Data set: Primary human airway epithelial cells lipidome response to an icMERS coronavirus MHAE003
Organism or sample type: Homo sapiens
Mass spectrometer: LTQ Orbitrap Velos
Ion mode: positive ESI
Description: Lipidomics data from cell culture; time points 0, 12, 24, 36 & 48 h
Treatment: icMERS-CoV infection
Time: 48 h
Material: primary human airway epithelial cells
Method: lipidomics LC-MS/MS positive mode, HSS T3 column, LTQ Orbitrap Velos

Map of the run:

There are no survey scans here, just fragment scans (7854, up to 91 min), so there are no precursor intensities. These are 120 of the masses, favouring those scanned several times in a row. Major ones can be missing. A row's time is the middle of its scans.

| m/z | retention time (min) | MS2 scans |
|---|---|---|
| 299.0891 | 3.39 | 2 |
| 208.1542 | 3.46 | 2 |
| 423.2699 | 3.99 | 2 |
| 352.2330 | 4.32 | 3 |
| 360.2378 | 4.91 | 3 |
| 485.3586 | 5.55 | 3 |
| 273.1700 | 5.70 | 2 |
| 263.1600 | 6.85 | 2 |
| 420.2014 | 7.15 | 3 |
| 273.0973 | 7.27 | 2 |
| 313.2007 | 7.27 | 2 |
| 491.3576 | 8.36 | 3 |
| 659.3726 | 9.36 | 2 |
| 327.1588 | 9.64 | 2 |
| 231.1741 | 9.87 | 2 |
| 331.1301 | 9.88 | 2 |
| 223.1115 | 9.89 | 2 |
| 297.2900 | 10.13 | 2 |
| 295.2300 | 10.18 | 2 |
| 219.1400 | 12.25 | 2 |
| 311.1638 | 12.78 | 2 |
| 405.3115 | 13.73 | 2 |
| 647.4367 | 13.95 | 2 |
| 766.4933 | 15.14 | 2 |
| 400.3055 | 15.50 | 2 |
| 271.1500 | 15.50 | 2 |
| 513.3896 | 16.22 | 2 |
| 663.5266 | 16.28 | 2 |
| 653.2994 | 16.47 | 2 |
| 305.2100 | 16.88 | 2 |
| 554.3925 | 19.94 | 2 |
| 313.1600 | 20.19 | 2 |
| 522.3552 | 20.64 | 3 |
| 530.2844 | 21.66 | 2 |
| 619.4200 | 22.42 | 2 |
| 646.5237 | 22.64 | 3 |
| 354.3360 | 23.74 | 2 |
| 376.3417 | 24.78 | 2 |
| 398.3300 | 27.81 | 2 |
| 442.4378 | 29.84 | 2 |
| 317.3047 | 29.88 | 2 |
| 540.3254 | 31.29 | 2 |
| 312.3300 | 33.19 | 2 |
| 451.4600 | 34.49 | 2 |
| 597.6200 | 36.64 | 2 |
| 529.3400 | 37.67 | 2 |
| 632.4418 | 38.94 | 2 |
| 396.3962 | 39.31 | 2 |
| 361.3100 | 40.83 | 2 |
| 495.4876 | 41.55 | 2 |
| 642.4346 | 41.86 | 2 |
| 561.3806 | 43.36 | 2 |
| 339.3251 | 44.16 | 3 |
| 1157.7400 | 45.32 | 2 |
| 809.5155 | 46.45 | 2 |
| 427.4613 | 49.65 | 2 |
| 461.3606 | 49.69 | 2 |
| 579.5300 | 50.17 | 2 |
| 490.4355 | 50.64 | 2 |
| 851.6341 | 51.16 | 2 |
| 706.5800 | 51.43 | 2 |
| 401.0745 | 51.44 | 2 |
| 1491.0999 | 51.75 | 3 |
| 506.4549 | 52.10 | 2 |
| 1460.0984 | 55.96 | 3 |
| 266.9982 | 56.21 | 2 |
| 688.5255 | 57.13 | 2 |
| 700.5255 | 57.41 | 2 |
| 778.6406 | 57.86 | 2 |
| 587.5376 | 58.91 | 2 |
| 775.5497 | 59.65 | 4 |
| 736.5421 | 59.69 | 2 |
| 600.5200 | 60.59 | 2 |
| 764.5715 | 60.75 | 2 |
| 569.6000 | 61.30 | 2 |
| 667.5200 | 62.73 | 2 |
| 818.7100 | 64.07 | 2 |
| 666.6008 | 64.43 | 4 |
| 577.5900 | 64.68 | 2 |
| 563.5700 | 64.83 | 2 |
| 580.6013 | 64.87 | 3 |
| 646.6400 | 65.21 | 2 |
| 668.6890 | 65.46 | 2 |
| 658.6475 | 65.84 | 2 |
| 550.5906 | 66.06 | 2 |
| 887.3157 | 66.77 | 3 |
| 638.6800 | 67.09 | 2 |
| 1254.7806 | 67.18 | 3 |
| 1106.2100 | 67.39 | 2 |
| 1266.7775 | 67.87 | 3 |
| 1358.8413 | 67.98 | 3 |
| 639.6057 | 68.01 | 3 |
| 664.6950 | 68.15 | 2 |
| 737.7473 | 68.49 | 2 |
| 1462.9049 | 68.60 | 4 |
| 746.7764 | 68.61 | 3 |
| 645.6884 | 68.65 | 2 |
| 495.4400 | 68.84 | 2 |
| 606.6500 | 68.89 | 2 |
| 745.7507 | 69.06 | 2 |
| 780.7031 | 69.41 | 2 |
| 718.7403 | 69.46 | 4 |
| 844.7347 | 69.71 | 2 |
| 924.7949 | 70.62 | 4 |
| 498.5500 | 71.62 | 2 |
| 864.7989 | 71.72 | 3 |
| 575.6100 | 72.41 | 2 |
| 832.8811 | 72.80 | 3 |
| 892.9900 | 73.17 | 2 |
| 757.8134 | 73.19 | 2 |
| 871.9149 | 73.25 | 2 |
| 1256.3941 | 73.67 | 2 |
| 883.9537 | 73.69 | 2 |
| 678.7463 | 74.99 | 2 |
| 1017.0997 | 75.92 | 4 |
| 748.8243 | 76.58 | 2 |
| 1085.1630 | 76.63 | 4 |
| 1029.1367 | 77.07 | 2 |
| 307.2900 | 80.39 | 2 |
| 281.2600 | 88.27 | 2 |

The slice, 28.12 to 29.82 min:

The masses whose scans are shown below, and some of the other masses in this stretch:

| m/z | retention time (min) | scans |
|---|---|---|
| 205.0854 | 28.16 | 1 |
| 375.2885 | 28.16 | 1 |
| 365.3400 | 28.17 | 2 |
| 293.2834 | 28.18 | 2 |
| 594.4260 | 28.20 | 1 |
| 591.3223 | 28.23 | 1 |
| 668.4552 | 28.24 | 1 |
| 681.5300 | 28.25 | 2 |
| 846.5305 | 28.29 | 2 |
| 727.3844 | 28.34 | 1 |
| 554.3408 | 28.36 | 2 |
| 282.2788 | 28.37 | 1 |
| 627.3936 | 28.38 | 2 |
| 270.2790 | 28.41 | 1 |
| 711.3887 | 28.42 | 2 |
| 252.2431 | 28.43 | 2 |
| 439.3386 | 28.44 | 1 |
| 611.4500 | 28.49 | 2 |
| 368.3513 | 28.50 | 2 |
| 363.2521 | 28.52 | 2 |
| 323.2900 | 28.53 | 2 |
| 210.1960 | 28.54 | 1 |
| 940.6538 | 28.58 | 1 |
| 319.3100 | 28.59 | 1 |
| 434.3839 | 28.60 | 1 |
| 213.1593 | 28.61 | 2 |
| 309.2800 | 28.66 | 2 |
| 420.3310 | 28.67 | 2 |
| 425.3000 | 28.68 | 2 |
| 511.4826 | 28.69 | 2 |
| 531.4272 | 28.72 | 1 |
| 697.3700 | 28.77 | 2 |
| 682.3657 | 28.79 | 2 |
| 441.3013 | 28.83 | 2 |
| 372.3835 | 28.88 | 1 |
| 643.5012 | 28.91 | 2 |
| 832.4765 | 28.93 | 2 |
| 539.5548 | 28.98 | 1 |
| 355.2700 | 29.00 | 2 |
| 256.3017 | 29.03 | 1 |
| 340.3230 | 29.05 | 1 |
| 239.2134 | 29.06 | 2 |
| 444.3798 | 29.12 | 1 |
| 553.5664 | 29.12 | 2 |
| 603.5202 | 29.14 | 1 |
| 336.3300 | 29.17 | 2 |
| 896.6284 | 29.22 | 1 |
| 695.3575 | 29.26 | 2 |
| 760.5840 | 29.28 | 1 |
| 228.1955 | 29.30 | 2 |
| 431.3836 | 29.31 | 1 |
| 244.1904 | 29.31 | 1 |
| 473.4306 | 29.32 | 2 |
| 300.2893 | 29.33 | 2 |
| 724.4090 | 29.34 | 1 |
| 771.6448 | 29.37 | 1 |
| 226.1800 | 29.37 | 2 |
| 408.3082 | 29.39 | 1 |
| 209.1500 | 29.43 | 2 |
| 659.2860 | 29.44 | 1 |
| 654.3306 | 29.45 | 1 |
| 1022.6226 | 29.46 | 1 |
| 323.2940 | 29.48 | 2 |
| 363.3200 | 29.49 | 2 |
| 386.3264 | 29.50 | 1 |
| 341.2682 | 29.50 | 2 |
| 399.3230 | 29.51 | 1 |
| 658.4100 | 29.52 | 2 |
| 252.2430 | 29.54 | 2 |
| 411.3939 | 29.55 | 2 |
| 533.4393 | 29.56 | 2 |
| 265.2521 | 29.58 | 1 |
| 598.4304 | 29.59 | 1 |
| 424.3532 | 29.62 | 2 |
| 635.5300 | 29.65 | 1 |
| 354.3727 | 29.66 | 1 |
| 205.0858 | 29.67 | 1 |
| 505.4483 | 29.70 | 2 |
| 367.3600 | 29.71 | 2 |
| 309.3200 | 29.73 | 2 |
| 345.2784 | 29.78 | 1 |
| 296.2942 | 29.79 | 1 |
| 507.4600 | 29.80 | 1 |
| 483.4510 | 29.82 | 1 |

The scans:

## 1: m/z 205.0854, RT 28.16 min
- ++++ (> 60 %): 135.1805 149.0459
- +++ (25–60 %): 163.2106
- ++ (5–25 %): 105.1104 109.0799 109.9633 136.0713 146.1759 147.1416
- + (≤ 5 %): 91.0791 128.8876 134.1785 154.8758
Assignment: Ion formula C12H13O3+; adduct and structure open. A better scan would help confirm this. Much of the strong signal is not assigned to this ion.

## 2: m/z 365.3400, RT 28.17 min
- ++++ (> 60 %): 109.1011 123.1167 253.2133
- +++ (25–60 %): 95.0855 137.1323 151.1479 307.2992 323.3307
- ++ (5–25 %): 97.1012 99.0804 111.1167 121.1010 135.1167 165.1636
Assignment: C24H45O2+; most likely C24H44O2 as [M+H]+. No structure assigned. Estimated probability 0.81.
Peaks: 323.3307 C22H43O+ loss of C2H2O; 307.2992 C21H39O+ loss of C3H6O; 165.1636 C12H21+; 151.1479 C11H19+; 137.1323 C10H17+; 135.1167 C10H15+; 123.1167 C9H15+; 121.1010 C9H13+; 111.1167 C8H15+; 109.1011 C8H13+; 99.0804 C6H11O+; 97.1012 C7H13+; 95.0855 C7H11+

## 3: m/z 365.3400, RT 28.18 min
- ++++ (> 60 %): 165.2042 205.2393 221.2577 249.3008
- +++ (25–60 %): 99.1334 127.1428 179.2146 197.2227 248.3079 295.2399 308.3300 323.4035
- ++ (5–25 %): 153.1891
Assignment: Ion formula C24H45O2+; adduct and structure open. A better scan would help confirm this. Much of the strong signal is not assigned to this ion.

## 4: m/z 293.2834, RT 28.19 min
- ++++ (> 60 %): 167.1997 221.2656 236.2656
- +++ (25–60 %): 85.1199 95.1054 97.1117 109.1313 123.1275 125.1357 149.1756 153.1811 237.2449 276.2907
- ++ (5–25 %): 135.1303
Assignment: Ion formula C20H37O+; adduct and structure open. A better scan would help confirm this. Much of the strong signal is not assigned to this ion.

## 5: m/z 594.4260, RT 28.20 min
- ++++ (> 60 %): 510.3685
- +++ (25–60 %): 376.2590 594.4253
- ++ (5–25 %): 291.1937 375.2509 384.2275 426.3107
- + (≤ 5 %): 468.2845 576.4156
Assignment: Tentative formulas, best first: C34H61NO5P+ 0.44.

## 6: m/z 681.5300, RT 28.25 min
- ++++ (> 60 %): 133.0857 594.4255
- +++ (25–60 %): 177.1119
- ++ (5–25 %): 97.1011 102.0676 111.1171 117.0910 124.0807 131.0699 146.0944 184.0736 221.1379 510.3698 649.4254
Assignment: Fragments with one fitting formula: 111.1171 C8H15+, 97.1011 C7H13+.

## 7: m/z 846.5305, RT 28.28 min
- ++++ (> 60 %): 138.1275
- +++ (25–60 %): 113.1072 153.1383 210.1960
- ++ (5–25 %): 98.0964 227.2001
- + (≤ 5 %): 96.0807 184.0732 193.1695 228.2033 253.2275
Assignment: Fragments with one fitting formula: 153.1383 C9H17N2+, 138.1275 C9H16N+, 113.1072 C6H13N2+, 98.0964 C6H12N+.

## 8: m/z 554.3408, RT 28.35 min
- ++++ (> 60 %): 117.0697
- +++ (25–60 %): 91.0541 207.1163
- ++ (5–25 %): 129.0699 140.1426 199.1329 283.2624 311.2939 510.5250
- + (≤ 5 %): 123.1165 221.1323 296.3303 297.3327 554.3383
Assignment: Fragments with one fitting formula: 140.1426 C9H18N+, 129.0699 C10H9+, 117.0697 C9H9+, 91.0541 C7H7+.

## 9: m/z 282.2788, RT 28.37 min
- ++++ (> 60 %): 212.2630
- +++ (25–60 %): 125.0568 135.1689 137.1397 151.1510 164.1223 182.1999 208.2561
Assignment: Ion formula probably C18H36NO+. Much of the strong signal is not assigned to this ion.

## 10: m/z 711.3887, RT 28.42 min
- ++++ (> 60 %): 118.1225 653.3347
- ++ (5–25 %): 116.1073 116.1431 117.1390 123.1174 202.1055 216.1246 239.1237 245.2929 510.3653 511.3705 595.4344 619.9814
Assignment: Fragments with one fitting formula: 123.1174 C9H15+, 118.1225 C6H16NO+, 117.1390 C6H17N2+, 116.1431 C7H18N+, 116.1073 C6H14NO+.

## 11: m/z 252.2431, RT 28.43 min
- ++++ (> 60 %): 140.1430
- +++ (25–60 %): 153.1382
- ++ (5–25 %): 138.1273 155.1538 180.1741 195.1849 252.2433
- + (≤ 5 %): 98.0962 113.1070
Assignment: C15H30N3+; most likely C15H29N3 as [M+H]+. No structure assigned. Estimated probability 0.98.
Peaks: 252.2433 precursor; 195.1849 C12H23N2+ loss of C3H7N; 180.1741 C12H22N+ loss of C3H8N2; 155.1538 C9H19N2+ loss of C6H11N; 153.1382 C9H17N2+ loss of C6H13N; 140.1430 C9H18N+; 138.1273 C9H16N+; 98.0962 C6H12N+

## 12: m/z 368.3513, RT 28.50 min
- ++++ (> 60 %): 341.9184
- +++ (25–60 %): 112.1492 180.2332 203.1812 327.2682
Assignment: Ion formula probably C23H46NO2+. Much of the strong signal is not assigned to this ion.

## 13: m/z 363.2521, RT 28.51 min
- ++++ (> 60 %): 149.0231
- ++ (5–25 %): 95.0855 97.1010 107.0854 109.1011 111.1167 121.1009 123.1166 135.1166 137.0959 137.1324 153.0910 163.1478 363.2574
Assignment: C22H35O4+; most likely C22H34O4 as [M+H]+. No structure assigned. Estimated probability 0.94.
Peaks: 163.1478 C12H19+; 153.0910 C9H13O2+; 149.0231 C8H5O3+; 137.1324 C10H17+; 137.0959 C9H13O+; 135.1166 C10H15+; 123.1166 C9H15+; 121.1009 C9H13+; 111.1167 C8H15+; 109.1011 C8H13+; 107.0854 C8H11+; 97.1010 C7H13+; 95.0855 C7H11+

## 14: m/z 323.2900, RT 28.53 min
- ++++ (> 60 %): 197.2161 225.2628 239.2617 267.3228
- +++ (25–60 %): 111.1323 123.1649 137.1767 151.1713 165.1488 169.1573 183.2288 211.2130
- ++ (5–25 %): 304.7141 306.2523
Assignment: Not annotated.

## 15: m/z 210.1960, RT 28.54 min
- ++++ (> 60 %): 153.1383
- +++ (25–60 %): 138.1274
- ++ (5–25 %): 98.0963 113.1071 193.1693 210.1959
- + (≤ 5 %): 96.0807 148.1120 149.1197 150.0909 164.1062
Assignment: C12H24N3+; most likely C12H23N3 as [M+H]+. No structure assigned. Estimated probability 0.85.
Peaks: 210.1959 precursor; 193.1693 C12H21N2+ loss of NH3; 153.1383 C9H17N2+ loss of C3H7N; 138.1274 C9H16N+ loss of C3H8N2; 113.1071 C6H13N2+ loss of C6H11N; 98.0963 C6H12N+; 96.0807 C6H10N+

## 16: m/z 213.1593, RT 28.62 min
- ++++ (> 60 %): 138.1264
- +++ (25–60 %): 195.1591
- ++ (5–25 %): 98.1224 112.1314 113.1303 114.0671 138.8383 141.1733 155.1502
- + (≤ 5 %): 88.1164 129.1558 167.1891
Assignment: C11H21N2O2+; most likely C11H20N2O2 as [M+H]+. No structure assigned. Much of the strong signal is not assigned to this ion.

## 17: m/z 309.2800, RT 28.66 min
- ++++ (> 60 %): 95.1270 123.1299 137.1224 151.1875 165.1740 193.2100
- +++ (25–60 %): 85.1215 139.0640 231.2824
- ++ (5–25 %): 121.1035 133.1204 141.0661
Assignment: Ion formula C20H37O2+; adduct and structure open. A better scan would help confirm this. Much of the strong signal is not assigned to this ion.

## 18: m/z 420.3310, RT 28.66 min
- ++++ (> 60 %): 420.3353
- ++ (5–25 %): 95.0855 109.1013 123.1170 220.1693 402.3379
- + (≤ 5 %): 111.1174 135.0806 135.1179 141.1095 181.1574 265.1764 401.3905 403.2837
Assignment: Fragments with one fitting formula: 135.0806 C9H11O+, 123.1170 C9H15+, 111.1174 C8H15+, 109.1013 C8H13+, 95.0855 C7H11+.

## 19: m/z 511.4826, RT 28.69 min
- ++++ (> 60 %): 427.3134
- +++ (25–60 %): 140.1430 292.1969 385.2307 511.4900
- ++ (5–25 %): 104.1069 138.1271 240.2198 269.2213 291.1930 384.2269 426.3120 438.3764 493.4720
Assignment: Fragments with one fitting formula: 140.1430 C9H18N+, 138.1271 C9H16N+, 104.1069 C5H14NO+.

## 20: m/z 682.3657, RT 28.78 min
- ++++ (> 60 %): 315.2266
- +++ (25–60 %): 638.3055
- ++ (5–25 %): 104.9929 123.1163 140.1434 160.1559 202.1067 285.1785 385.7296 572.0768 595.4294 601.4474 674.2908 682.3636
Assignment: Fragments with one fitting formula: 160.1559 C6H18N5+, 140.1434 C9H18N+, 123.1163 C9H15+.

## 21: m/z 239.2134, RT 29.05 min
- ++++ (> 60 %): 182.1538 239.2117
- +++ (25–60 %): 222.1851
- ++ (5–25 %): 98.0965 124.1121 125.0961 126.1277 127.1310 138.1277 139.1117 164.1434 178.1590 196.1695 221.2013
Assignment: Fragments with one fitting formula: 164.1434 C11H18N+, 138.1277 C9H16N+, 126.1277 C8H16N+, 124.1121 C8H14N+, 98.0965 C6H12N+.

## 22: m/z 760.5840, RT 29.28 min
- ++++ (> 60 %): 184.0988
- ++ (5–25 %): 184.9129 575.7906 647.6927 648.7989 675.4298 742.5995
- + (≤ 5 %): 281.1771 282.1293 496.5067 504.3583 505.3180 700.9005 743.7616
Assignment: Ion formula C42H83NO8P+; adduct and structure open. Much of the strong signal is not assigned to this ion.

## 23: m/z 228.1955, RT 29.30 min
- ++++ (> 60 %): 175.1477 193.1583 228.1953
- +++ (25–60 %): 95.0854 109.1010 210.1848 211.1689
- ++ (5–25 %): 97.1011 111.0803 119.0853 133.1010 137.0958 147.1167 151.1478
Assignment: Ion formula C13H26NO2+; adduct and structure open. Estimated probability 1.00.
Peaks: 228.1953 precursor; 211.1689 C13H23O2+ loss of NH3; 210.1848 C13H24NO+ loss of H2O; 193.1583 C13H21O+ loss of H2O + NH3; 175.1477 C13H19+ loss of 2 H2O + NH3; 151.1478 C11H19+ loss of C2H7NO2; 147.1167 C11H15+; 133.1010 C10H13+; 119.0853 C9H11+; 111.0803 C7H11O+; 109.1010 C8H13+; 97.1011 C7H13+; 95.0854 C7H11+

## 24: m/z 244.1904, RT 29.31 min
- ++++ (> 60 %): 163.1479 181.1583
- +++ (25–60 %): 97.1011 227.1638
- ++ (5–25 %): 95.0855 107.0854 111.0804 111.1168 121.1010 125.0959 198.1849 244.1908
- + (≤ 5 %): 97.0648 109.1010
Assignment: Ion formula C13H26NO3+; adduct and structure open. Estimated probability 1.00.
Peaks: 244.1908 precursor; 227.1638 C13H23O3+ loss of NH3; 198.1849 C12H24NO+ loss of CH2O2; 181.1583 C12H21O+ loss of CH5NO2; 163.1479 C12H19+; 125.0959 C8H13O+; 121.1010 C9H13+; 111.1168 C8H15+; 111.0804 C7H11O+; 109.1010 C8H13+; 107.0854 C8H11+; 97.1011 C7H13+; 97.0648 C6H9O+; 95.0855 C7H11+

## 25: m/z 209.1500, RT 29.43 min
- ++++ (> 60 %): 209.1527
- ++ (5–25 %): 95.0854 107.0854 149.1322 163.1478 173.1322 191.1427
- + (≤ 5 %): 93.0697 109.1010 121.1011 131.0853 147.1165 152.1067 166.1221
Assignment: Ion formula C13H21O2+; adduct and structure open. Estimated probability 0.92.
Peaks: 209.1527 precursor; 191.1427 C13H19O+ loss of H2O; 173.1322 C13H17+ loss of 2 H2O; 163.1478 C12H19+ loss of CH2O2; 149.1322 C11H17+ loss of C2H4O2; 147.1165 C11H15+ loss of C2H6O2; 131.0853 C10H11+; 121.1011 C9H13+ loss of C4H8O2; 109.1010 C8H13+; 107.0854 C8H11+; 95.0854 C7H11+; 93.0697 C7H9+

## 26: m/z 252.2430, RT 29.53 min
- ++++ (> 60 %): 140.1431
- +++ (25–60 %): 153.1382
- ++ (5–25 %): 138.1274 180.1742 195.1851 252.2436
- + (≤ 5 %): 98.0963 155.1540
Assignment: C15H30N3+; most likely C15H29N3 as [M+H]+. No structure assigned. Estimated probability 0.98.
Peaks: 252.2436 precursor; 195.1851 C12H23N2+ loss of C3H7N; 180.1742 C12H22N+ loss of C3H8N2; 155.1540 C9H19N2+ loss of C6H11N; 153.1382 C9H17N2+ loss of C6H13N; 140.1431 C9H18N+; 138.1274 C9H16N+; 98.0963 C6H12N+

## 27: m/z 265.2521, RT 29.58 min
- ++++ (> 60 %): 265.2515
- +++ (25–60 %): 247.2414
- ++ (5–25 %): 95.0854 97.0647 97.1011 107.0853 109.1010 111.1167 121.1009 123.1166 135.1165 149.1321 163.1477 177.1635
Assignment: Ion formula C18H33O+; adduct and structure open. Estimated probability 1.00.
Peaks: 265.2515 precursor; 247.2414 C18H31+ loss of H2O; 177.1635 C13H21+ loss of C5H12O; 163.1477 C12H19+; 149.1321 C11H17+; 135.1165 C10H15+; 123.1166 C9H15+; 121.1009 C9H13+; 111.1167 C8H15+; 109.1010 C8H13+; 107.0853 C8H11+; 97.1011 C7H13+; 97.0647 C6H9O+; 95.0854 C7H11+

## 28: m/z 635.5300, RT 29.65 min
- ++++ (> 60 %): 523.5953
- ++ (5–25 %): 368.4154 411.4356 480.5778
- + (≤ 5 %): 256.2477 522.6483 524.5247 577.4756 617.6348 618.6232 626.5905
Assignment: Reads as inorganic or metal-containing ion. A better scan would help confirm this. Estimated probability 0.78.

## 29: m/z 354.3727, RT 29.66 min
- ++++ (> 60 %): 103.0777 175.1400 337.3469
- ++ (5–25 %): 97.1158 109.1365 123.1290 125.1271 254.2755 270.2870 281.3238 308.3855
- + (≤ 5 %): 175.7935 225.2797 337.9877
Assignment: Ion formula probably C23H48NO+. A better scan would help confirm this. Much of the strong signal is not assigned to this ion.

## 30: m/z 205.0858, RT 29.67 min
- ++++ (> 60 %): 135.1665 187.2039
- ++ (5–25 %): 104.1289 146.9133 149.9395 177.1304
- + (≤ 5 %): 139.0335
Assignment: Ion formula probably C12H13O3+. A better scan would help confirm this. Much of the strong signal is not assigned to this ion.

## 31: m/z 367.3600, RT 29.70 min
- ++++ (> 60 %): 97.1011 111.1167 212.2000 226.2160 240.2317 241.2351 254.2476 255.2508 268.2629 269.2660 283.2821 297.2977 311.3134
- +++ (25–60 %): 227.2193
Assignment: Fragments with one fitting formula: 111.1167 C8H15+, 97.1011 C7H13+.

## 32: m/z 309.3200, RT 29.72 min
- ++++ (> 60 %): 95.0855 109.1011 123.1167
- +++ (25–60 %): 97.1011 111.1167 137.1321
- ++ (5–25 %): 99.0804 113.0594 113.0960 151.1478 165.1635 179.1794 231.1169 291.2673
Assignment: Fragments with one fitting formula: 109.1011 C8H13+, 97.1011 C7H13+, 95.0855 C7H11+.

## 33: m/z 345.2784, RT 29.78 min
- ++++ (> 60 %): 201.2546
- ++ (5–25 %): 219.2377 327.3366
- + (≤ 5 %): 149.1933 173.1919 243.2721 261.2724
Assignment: Ion formula probably C23H37O2+. A better scan would help confirm this. Much of the strong signal is not assigned to this ion.

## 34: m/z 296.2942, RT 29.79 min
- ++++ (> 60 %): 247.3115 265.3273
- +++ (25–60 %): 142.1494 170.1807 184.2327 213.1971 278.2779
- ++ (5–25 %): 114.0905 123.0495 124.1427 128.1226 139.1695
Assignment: Ion formula C19H38NO+; adduct and structure open. A better scan would help confirm this. Much of the strong signal is not assigned to this ion.

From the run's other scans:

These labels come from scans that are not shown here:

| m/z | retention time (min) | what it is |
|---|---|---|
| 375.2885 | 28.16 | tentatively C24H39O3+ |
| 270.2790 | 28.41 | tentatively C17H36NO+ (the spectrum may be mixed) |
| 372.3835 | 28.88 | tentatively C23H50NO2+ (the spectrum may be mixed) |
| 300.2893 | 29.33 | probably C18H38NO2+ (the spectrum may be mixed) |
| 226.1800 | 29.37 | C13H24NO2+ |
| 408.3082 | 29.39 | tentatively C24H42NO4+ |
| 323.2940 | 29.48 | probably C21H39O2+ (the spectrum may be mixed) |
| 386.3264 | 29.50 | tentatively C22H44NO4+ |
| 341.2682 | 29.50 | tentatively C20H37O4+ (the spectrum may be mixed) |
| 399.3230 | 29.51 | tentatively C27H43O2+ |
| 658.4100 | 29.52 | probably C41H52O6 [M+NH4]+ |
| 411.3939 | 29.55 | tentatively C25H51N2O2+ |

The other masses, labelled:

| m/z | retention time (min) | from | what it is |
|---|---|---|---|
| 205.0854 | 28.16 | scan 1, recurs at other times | probably C12H13O3+ (the spectrum may be mixed) (perhaps background, or a peak's tail) |
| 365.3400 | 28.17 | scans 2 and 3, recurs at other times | probably C24H44O2 [M+H]+ (perhaps background, or a peak's tail) |
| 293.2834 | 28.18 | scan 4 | probably C20H37O+ (the spectrum may be mixed) |
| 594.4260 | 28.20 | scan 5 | unknown |
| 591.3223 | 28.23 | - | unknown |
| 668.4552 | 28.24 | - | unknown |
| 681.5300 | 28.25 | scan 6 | unknown |
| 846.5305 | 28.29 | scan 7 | unknown |
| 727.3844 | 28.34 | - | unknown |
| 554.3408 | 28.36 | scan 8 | unknown |
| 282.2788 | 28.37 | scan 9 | tentatively C18H36NO+ (the spectrum may be mixed) |
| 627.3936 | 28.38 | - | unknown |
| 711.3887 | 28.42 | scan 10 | unknown |
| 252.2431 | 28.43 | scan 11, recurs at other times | probably C15H29N3 [M+H]+ (perhaps background, or a peak's tail) |
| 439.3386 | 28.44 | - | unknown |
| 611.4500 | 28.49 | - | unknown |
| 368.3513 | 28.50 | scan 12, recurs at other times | tentatively C23H46NO2+ (the spectrum may be mixed) (perhaps background, or a peak's tail) |
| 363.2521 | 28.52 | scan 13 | probably C22H34O4 [M+H]+ |
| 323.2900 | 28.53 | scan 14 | unknown |
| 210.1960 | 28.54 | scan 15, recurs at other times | probably C12H23N3 [M+H]+ (perhaps background, or a peak's tail) |
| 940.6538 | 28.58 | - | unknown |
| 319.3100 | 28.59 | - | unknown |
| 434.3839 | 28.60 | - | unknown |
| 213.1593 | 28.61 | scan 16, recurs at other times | probably C11H20N2O2 [M+H]+ (the spectrum may be mixed) (perhaps background, or a peak's tail) |
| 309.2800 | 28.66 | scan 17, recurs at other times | probably C20H37O2+ (the spectrum may be mixed) (perhaps background, or a peak's tail) |
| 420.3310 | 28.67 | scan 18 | unknown |
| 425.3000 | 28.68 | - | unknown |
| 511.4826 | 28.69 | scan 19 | unknown |
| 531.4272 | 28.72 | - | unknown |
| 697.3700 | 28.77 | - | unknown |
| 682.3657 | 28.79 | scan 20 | unknown |
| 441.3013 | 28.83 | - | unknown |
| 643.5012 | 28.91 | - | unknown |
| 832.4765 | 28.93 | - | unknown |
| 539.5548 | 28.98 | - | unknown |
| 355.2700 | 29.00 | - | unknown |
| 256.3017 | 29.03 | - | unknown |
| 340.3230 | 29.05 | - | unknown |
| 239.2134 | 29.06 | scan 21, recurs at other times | unknown (perhaps background, or a peak's tail) |
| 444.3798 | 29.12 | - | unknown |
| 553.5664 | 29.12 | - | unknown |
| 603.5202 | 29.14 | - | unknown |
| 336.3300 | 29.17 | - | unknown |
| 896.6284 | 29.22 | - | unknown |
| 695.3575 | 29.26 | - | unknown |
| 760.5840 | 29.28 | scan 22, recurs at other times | probably C42H83NO8P+ (the spectrum may be mixed) (perhaps background, or a peak's tail) |
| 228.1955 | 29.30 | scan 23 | C13H26NO2+ |
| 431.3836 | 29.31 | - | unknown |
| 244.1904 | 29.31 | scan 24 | C13H26NO3+ |
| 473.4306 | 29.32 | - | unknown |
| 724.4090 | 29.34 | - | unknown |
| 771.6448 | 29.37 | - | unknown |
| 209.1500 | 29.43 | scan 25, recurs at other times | C13H21O2+ (perhaps background, or a peak's tail) |
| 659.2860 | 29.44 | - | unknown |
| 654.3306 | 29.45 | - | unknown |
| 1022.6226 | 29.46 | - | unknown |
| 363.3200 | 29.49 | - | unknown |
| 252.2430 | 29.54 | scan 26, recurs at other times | probably C15H29N3 [M+H]+ (perhaps background, or a peak's tail) |
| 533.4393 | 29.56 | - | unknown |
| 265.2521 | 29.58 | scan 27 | C18H33O+ |
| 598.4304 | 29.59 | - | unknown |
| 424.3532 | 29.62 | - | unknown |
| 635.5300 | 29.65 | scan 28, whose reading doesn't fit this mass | unknown |
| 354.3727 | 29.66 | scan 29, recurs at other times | tentatively C23H48NO+ (the spectrum may be mixed) (perhaps background, or a peak's tail) |
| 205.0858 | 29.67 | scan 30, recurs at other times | tentatively C12H13O3+ (the spectrum may be mixed) (perhaps background, or a peak's tail) |
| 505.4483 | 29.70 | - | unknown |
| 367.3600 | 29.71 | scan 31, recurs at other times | unknown (perhaps background, or a peak's tail) |
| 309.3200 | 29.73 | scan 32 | unknown |
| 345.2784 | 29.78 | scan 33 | tentatively C23H37O2+ (the spectrum may be mixed) |
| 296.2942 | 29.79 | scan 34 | probably C19H38NO+ (the spectrum may be mixed) |
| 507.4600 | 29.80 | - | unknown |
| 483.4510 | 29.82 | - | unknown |